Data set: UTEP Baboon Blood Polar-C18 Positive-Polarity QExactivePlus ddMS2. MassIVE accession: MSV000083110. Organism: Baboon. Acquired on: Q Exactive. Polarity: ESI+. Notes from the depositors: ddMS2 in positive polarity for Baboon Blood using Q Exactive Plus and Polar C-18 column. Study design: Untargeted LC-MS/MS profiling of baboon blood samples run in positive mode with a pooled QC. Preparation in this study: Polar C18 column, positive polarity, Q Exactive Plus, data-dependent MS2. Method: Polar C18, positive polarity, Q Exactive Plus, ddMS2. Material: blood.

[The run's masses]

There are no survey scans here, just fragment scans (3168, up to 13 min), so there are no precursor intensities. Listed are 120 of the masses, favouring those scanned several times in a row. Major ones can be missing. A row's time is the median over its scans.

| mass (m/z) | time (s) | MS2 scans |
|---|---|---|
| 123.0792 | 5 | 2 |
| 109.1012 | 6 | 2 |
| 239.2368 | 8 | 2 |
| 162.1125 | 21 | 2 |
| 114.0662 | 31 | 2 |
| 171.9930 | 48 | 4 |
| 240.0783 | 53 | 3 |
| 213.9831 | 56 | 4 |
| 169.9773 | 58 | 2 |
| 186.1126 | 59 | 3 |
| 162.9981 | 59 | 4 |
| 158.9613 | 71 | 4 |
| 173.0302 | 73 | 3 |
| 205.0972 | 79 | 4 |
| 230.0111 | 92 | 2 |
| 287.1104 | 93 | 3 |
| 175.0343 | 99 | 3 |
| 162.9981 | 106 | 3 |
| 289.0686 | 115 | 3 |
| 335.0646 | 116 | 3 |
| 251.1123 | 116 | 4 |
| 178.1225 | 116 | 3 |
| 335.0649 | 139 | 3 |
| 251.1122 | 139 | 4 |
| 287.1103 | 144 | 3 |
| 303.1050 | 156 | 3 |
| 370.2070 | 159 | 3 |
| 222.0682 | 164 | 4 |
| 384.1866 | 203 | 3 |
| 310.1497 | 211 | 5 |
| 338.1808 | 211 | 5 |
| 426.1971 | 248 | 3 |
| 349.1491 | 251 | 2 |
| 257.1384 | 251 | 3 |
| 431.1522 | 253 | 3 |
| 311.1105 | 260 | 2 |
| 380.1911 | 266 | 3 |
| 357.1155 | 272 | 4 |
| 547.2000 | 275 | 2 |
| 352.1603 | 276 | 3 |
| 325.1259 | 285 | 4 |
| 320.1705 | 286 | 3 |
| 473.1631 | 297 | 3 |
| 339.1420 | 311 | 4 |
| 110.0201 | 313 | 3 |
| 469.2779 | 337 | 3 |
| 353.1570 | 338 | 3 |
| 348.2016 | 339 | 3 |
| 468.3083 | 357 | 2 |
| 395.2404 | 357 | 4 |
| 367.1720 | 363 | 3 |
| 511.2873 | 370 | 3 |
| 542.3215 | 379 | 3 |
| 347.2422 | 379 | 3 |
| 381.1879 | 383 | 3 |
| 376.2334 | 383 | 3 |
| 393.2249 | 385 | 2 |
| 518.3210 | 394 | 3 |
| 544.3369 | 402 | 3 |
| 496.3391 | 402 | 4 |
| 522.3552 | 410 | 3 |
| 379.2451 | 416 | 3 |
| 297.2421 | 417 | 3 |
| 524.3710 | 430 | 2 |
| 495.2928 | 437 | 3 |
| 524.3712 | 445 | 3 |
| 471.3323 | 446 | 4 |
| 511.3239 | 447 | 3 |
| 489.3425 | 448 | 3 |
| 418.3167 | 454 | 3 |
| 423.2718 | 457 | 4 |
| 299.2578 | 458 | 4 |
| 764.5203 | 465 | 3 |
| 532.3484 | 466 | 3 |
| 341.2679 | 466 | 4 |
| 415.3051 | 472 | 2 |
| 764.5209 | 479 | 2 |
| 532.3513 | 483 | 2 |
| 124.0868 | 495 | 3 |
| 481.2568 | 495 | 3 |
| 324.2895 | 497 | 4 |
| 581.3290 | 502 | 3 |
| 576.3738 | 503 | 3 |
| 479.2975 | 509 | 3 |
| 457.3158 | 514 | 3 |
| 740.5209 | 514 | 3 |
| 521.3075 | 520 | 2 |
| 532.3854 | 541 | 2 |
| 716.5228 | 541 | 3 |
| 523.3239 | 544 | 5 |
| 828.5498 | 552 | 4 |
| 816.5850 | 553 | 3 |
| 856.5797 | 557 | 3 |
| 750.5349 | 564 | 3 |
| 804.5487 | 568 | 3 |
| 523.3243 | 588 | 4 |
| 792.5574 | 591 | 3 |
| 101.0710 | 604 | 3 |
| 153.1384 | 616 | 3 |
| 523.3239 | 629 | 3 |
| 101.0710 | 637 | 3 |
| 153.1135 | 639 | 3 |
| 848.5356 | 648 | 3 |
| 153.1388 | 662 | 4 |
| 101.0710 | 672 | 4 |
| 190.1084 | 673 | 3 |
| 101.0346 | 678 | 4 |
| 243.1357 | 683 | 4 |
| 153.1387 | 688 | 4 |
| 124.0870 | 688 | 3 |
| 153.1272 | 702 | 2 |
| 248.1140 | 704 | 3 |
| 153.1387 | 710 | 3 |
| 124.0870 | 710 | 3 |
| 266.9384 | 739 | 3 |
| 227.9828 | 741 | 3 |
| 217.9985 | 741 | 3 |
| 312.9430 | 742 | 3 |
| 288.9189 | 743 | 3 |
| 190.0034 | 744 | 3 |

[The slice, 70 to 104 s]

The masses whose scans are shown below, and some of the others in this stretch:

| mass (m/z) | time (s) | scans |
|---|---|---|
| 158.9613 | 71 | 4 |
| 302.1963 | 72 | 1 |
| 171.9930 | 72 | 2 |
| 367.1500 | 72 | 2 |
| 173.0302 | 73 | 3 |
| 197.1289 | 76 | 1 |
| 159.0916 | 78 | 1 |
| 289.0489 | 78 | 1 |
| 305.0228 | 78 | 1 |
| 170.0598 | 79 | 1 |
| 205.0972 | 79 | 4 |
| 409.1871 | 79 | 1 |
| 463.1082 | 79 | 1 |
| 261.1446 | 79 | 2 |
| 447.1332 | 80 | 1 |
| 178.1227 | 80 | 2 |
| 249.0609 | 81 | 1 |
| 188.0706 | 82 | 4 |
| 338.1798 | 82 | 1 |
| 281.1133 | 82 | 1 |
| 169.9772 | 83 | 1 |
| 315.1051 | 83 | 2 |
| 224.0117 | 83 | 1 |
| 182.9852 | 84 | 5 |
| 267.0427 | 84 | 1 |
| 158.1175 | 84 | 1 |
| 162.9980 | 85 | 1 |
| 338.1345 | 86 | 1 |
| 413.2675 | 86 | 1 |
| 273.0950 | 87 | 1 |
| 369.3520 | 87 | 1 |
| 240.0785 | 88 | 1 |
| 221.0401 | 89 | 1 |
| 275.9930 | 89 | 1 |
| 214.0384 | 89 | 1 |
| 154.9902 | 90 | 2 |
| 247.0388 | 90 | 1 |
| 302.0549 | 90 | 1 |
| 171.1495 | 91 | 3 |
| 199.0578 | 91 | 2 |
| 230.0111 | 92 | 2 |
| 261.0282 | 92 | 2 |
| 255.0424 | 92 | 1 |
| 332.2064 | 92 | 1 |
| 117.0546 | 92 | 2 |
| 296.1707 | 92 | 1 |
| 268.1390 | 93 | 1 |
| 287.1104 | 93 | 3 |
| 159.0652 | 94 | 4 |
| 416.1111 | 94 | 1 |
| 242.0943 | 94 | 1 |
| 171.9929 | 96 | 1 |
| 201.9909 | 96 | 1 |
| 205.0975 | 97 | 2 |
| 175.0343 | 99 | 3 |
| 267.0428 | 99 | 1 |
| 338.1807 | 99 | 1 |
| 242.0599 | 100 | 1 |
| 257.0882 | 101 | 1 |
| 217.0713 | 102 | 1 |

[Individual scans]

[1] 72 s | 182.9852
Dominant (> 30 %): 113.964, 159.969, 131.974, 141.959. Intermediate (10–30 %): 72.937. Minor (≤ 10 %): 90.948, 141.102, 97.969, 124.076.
Likely inorganic or metal-containing ion.

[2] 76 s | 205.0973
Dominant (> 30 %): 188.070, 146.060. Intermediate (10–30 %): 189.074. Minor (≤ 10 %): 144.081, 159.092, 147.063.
C11H12N2O2, seen as [M+H]+. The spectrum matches Tryptophan, NC(Cc1c[nH]c2ccccc12)C(=O)O (MSI level 2). The spectrum does not separate it from O=C(O)CNCc1c[nH]c2ccccc12.
Peak assignments: m/z 188.070 C11H10NO2+ | m/z 159.092 C10H11N2+ | m/z 146.060 C9H8NO+ | m/z 144.081 C10H10N+

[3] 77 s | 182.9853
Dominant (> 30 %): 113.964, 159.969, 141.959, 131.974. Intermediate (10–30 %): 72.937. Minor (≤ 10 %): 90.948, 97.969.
Likely inorganic or metal-containing ion.

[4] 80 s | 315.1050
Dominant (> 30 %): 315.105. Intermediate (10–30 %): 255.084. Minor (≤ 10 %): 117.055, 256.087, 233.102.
C12H20NaO8+; most likely C12H20O8 as [M+Na]+. No structure assigned. Likely class: Glycerolipids.
Candidates for C12H20O8 [M+Na]+, with the chance of each: [3-(2,3-diacetyloxypropoxy)-2-hydroxypropyl] acetate, CC(=O)OCC(O)COCC(COC(C)=O)OC(C)=O 33% | CC(=O)OCC(COCC(CO)OC(C)=O)OC(C)=O 16% | [2-(2,3-diacetyloxypropoxy)-3-hydroxypropyl] acetate, CC(=O)OCC(CO)OCC(COC(C)=O)OC(C)=O 9% | [3-acetyloxy-2-(2-acetyloxy-1-methoxyethoxy)propyl] acetate, COC(COC(C)=O)OC(COC(C)=O)COC(C)=O 3% | something else 39%
Peak assignments: m/z 315.105 C12H20NaO8+ (precursor) | m/z 255.084 C10H16NaO6+ | m/z 233.102 C10H17O6+ | m/z 117.055 C5H9O3+

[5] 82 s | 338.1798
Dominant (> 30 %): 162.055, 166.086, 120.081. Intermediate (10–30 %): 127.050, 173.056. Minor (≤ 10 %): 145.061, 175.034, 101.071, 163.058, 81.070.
Fragments with one fitting formula: 173.056 C6H9N2O4+, 145.061 C5H9N2O3+, 127.050 C5H7N2O2+, 120.081 C8H10N+, 101.071 C4H9N2O+, 81.070 C6H9+.

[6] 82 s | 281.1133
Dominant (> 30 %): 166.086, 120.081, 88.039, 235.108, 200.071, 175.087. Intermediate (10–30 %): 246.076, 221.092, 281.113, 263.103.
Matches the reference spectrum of Asp-Phe. Formula C13H16N2O5, ion [M+H]+, structure OC(=O)CC(N)C(O)=NC(Cc1ccccc1)C(=O)O.
Peak assignments: m/z 281.113 C13H17N2O5+ (precursor) | m/z 263.103 C13H15N2O4+ | m/z 246.076 C13H12NO4+ | m/z 235.108 C12H15N2O3+ | m/z 221.092 C11H13N2O3+ | m/z 200.071 C12H10NO2+ | m/z 175.087 C10H11N2O+ | m/z 166.086 C9H12NO2+ | m/z 120.081 C8H10N+ phenylalanine immonium | m/z 88.039 C3H6NO2+

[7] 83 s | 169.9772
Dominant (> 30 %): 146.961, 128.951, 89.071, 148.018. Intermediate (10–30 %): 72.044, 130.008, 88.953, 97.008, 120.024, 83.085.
Likely inorganic or metal-containing ion. A better scan would help confirm this.

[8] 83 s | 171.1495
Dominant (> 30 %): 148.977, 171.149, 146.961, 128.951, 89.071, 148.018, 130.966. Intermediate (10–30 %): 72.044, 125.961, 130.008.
Ion formula probably C9H19N2O+. A better scan would help confirm this. Much of the strong signal is not assigned to this ion.

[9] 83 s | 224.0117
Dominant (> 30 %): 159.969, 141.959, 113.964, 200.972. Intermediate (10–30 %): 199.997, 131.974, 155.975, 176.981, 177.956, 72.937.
Likely inorganic or metal-containing ion.

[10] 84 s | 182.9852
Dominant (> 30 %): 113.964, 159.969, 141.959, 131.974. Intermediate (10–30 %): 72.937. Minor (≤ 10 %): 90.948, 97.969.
Likely inorganic or metal-containing ion.

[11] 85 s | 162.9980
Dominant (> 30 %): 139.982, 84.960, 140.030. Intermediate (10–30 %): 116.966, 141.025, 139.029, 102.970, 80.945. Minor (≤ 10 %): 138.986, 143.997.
Likely inorganic or metal-containing ion. A better scan would help confirm this.

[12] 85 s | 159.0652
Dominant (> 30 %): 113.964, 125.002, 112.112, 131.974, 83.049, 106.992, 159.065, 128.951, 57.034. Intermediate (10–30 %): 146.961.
Ion formula probably C7H11O4+. A better scan would help confirm this. Much of the strong signal is not assigned to this ion.

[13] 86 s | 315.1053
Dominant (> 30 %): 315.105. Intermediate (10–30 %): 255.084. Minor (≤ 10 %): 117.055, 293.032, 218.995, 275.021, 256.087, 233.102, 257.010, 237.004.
Reads as calcium adduct ion (CaC12H23N2O3S+).

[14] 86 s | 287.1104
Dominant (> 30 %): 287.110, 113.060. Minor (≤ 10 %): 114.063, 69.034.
Formula candidates: C17H19O2S+ 0.28. Fragments with one fitting formula: 113.060 C6H9O2+.

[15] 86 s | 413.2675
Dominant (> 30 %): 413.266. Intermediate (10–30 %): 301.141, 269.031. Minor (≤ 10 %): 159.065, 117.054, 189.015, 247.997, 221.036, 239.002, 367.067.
Ion formula probably C24H38NaO4+. A better scan would help confirm this.

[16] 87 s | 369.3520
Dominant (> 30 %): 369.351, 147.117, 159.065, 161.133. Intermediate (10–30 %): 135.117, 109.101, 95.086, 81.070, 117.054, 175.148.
Fragments with one fitting formula: 161.133 C12H17+, 159.065 C7H11O4+, 147.117 C11H15+, 135.117 C10H15+, 117.054 C5H9O3+, 109.101 C8H13+, 95.086 C7H11+, 81.070 C6H9+.

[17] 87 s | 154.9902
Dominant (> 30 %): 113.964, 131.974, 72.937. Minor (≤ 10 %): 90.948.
Likely inorganic or metal-containing ion.

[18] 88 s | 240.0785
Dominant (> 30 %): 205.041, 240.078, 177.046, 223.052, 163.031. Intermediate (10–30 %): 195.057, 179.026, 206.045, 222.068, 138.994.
C12H15ClNO2+; most likely C12H14ClNO2 as [M+H]+. No structure assigned. Likely class: Benzene and substituted derivatives.
Candidates for C12H14ClNO2 [M+H]+, with the chance of each: Hydroxynorketamine, NC1(c2ccccc2Cl)CCCC(O)C1=O 51% | 2-amino-2-(2-chlorophenyl)-5-hydroxycyclohexan-1-one, NC1(c2ccccc2Cl)CCC(O)CC1=O 5% | something else 44%
Peak assignments: m/z 240.078 C12H15ClNO2+ (precursor) | m/z 223.052 C12H12ClO2+ | m/z 222.068 C12H13ClNO+ | m/z 205.041 C12H10ClO+ | m/z 195.057 C11H12ClO+ | m/z 179.026 C10H8ClO+ | m/z 177.046 C11H10Cl+ | m/z 163.031 C10H8Cl+ | m/z 138.994 C7H4ClO+

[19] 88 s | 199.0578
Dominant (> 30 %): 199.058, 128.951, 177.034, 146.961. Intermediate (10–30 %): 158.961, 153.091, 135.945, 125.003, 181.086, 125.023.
Fragments with one fitting formula: 125.023 C6H5O3+.

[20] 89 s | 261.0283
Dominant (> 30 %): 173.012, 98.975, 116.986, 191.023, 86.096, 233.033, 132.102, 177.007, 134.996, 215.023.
Reads as calcium adduct ion (CaC8H13O7+).

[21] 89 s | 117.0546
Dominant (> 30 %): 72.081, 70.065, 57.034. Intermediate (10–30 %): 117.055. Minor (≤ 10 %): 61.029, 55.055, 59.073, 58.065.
Neutral losses: C2H4O2 to 57.034. Fragments with one fitting formula: 61.029 C2H5O2+, 57.034 C3H5O+, 55.055 C4H7+.

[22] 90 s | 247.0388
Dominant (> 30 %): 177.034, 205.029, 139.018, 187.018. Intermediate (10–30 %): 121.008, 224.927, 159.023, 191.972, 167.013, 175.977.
Neutral losses: C2H2O to 205.029, C2H4O2 to 187.018.

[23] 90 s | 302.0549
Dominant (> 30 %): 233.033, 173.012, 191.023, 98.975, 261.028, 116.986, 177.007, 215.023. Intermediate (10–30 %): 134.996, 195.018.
Likely metal adduct ion.

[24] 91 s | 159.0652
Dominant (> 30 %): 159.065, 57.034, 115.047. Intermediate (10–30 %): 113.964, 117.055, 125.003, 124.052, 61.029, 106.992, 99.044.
C7H11O4+; most likely C7H10O4 as [M+H]+. No structure assigned.
Candidates, with the chance of each: 2-acetyloxyprop-1-enyl acetate, CC(=O)OC=C(C)OC(C)=O as [M+H]+ 11% | [(E)-3-acetyloxyprop-2-enyl] acetate, CC(=O)OC=CCOC(C)=O as [M+H]+ 7% | Glyceryl diacetate, CC(=O)OCC(CO)OC(C)=O as [M+H-H2O]+ 4% | something else 78%
Peak assignments: m/z 159.065 C7H11O4+ (precursor) | m/z 124.052 C7H8O2+• | m/z 117.055 C5H9O3+ | m/z 99.044 C5H7O2+ | m/z 61.029 C2H5O2+ | m/z 57.034 C3H5O+

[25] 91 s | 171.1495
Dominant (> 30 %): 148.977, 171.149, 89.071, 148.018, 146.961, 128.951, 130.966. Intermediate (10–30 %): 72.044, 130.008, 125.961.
Ion formula probably C9H19N2O+. Much of the strong signal is not assigned to this ion.

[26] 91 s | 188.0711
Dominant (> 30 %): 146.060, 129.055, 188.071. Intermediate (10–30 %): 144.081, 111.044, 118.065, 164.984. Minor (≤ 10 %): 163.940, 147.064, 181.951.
This mass peaks at the same time as that of scan 2, and the two masses fit one molecule, C11H12N2O2, as [M+H]+ there and [M+H-NH3]+ here. That would make the ion C11H10NO2+.
Peak assignments: m/z 188.071 C11H10NO2+ (precursor) | m/z 146.060 C9H8NO+ | m/z 144.081 C10H10N+ | m/z 118.065 C8H8N+ | m/z 111.044 C6H7O2+

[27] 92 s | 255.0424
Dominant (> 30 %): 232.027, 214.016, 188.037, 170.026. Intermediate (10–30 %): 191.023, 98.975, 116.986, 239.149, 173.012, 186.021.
No annotation.

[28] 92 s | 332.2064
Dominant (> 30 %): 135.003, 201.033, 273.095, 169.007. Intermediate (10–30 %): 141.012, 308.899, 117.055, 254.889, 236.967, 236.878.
Fragments with one fitting formula: 117.055 C5H9O3+.

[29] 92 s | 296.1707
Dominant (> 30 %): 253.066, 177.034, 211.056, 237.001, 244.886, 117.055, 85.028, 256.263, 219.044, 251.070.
Fragments with one fitting formula: 117.055 C5H9O3+, 85.028 C4H5O2+.

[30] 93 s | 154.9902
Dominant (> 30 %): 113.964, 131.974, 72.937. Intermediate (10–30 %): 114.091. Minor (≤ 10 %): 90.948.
Likely inorganic or metal-containing ion.

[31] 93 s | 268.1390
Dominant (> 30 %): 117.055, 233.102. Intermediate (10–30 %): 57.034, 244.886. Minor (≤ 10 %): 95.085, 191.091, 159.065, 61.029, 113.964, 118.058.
C10H22NO7+; most likely C10H18O7 as [M+NH4]+. No structure assigned.
Candidates for C10H18O7 [M+NH4]+, with the chance of each: CC(=O)OCC(CO)OC(CO)COC(C)=O 15% | [3-(3-acetyloxy-2-hydroxypropoxy)-2-hydroxypropyl] acetate, CC(=O)OCC(O)COCC(O)COC(C)=O 5% | CC(=O)OC(CO)COCC(CO)OC(C)=O 5% | [3-(2-acetyloxy-3-hydroxypropoxy)-2-hydroxypropyl] acetate, CC(=O)OCC(O)COCC(CO)OC(C)=O 4% | something else 71%
Peak assignments: m/z 233.102 C10H17O6+ | m/z 191.091 C8H15O5+ | m/z 159.065 C7H11O4+ | m/z 117.055 C5H9O3+ | m/z 95.085 C7H11+ | m/z 61.029 C2H5O2+ | m/z 57.034 C3H5O+

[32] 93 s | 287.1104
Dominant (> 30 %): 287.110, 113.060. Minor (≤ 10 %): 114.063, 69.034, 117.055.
Formula candidates: C11H20NaO7+ 0.11. Fragments with one fitting formula: 117.055 C5H9O3+, 113.060 C6H9O2+, 69.034 C4H5O+.

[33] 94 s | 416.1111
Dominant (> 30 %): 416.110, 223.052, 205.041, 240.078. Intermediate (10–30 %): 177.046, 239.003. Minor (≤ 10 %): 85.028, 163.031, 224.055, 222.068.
Ion formula probably C18H23ClNO8+. Likely class: Organooxygen compounds.
Candidates for C18H22ClNO8 [M+H]+, with the chance of each: NC1(c2ccccc2Cl)CCCC(OC2OC(C(=O)O)C(O)C(O)C2O)C1=O (in silico) 14% | something else 86%
Peak assignments: m/z 416.110 C18H23ClNO8+ (precursor) | m/z 240.078 C12H15ClNO2+ | m/z 223.052 C12H12ClO2+ | m/z 222.068 C12H13ClNO+ | m/z 205.041 C12H10ClO+ | m/z 177.046 C11H10Cl+ | m/z 163.031 C10H8Cl+ | m/z 85.028 C4H5O2+

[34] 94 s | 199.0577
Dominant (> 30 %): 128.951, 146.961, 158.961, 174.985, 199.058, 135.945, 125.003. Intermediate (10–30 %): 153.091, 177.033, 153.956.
Unknown.

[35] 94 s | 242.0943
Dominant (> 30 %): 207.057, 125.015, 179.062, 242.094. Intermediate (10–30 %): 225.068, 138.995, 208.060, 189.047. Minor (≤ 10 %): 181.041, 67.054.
C12H17ClNO2+; most likely C12H13ClO2 as [M+NH4]+. No structure assigned.
Candidates for C12H13ClO2 [M+NH4]+, with the chance of each: 2-(2-chlorophenyl)-2-hydroxycyclohexan-1-one, O=C1CCCCC1(O)c1ccccc1Cl 18% | something else 82%
Peak assignments: m/z 242.094 C12H17ClNO2+ (precursor) | m/z 225.068 C12H14ClO2+ | m/z 207.057 C12H12ClO+ | m/z 189.047 C12H10Cl+ | m/z 181.041 C10H10ClO+ | m/z 179.062 C11H12Cl+ | m/z 138.995 C7H4ClO+ | m/z 125.015 C7H6Cl+ | m/z 67.054 C5H7+

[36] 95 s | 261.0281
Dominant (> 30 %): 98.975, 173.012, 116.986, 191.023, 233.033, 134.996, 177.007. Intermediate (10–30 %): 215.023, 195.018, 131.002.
Reads as calcium adduct ion (CaC8H13O7+).

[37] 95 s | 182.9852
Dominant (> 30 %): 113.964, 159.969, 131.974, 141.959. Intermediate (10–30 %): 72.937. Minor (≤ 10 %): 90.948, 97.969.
Likely inorganic or metal-containing ion.

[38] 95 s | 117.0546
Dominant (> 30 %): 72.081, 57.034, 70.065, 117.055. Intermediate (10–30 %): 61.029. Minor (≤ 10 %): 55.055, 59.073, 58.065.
Neutral losses: C2H4O2 to 57.034. Fragments with one fitting formula: 61.029 C2H5O2+, 57.034 C3H5O+, 55.055 C4H7+.

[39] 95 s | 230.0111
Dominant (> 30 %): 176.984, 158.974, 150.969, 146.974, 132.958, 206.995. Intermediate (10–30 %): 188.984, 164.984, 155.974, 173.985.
Likely inorganic or metal-containing ion.

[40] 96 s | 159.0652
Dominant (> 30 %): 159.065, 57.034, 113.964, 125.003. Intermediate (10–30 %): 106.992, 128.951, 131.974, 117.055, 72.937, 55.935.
C7H11O4+; most likely C7H10O4 as [M+H]+. No structure assigned. Much of the strong signal is not assigned to this ion.

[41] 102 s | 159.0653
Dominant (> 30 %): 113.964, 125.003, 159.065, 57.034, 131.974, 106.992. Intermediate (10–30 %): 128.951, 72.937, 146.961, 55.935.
C7H11O4+; most likely C7H10O4 as [M+H]+. No structure assigned. Much of the strong signal is not assigned to this ion.

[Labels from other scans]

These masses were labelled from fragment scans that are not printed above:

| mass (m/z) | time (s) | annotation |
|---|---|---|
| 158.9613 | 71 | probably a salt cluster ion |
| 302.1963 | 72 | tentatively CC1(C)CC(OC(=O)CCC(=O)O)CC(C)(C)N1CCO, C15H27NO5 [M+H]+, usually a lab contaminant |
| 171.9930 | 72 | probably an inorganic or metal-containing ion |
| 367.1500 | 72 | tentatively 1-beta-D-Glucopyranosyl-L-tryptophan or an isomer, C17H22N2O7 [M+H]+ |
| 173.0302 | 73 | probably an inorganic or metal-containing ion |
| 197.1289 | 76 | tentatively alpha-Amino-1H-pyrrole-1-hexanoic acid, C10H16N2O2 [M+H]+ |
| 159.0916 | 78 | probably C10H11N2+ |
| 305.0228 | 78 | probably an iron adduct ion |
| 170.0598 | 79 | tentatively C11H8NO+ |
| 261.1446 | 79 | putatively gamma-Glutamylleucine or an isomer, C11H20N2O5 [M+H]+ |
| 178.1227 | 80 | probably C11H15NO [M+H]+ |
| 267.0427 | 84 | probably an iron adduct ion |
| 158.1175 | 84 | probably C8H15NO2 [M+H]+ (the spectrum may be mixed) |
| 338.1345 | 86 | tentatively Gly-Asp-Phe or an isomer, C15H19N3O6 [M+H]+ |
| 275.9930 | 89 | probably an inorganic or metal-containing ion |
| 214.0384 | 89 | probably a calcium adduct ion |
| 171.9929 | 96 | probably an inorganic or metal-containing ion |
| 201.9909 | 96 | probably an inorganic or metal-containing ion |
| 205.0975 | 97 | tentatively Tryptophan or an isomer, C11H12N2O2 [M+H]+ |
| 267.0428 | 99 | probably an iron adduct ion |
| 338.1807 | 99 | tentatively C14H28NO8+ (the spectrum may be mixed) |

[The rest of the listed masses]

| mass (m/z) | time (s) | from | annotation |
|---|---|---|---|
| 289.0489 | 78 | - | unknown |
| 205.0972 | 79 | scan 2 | putatively Tryptophan or an isomer, C11H12N2O2 [M+H]+ |
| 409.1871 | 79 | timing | probably [2M+H]+ of the molecule that gives 205.0972 (putatively Tryptophan or an isomer) |
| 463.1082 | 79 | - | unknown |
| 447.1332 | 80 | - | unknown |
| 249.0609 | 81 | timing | probably [M+2Na-H]+ of the molecule that gives 205.0972 (putatively Tryptophan or an isomer) |
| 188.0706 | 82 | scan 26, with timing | probably [M+H-NH3]+ of the molecule that gives 205.0972 (putatively Tryptophan or an isomer) |
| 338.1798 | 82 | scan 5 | unknown |
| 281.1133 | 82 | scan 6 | putatively Asp-Phe, C13H16N2O5 [M+H]+ |
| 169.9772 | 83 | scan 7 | probably an inorganic or metal-containing ion |
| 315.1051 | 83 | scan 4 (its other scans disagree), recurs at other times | probably C12H20O8 [M+Na]+ (perhaps background, or a peak's tail) |
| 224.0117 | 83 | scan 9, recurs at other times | probably an inorganic or metal-containing ion (perhaps background, or a peak's tail) |
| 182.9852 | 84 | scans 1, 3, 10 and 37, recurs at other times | probably an inorganic or metal-containing ion (perhaps background, or a peak's tail) |
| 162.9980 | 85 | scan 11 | probably an inorganic or metal-containing ion |
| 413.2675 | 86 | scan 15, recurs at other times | tentatively C24H38NaO4+ (perhaps background, or a peak's tail) |
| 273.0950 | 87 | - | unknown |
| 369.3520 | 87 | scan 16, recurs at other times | unknown (perhaps background, or a peak's tail) |
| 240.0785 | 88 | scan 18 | probably C12H14ClNO2 [M+H]+ |
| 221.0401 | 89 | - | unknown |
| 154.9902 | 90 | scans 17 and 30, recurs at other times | probably an inorganic or metal-containing ion (perhaps background, or a peak's tail) |
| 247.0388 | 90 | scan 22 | unknown |
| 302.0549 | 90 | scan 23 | probably a metal adduct ion |
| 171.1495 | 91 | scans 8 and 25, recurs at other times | tentatively C9H19N2O+ (the spectrum may be mixed) (perhaps background, or a peak's tail) |
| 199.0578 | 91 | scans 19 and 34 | unknown |
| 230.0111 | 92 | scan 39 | probably an inorganic or metal-containing ion |
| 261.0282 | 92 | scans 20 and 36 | probably a calcium adduct ion |
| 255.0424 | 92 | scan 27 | unknown |
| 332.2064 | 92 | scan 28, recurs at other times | unknown (perhaps background, or a peak's tail) |
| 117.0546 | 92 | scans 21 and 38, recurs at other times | unknown (perhaps background, or a peak's tail) |
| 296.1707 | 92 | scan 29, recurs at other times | unknown (perhaps background, or a peak's tail) |
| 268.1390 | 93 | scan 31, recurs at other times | probably C10H18O7 [M+NH4]+ (perhaps background, or a peak's tail) |
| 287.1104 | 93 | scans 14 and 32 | unknown |
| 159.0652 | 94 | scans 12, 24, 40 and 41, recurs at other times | probably C7H10O4 [M+H]+ (perhaps background, or a peak's tail) |
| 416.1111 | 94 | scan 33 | tentatively C18H23ClNO8+ |
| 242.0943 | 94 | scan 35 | probably C12H13ClO2 [M+NH4]+ |
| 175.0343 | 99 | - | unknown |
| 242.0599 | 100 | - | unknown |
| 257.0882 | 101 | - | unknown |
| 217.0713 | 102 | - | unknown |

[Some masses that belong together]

- At 79 s, 4 masses probably come from one molecule, putatively Tryptophan or an isomer (C11H12N2O2): 205.0972 [M+H]+, 249.0609 [M+2Na-H]+, 409.1871 [2M+H]+ and 188.0706 [M+H-NH3]+.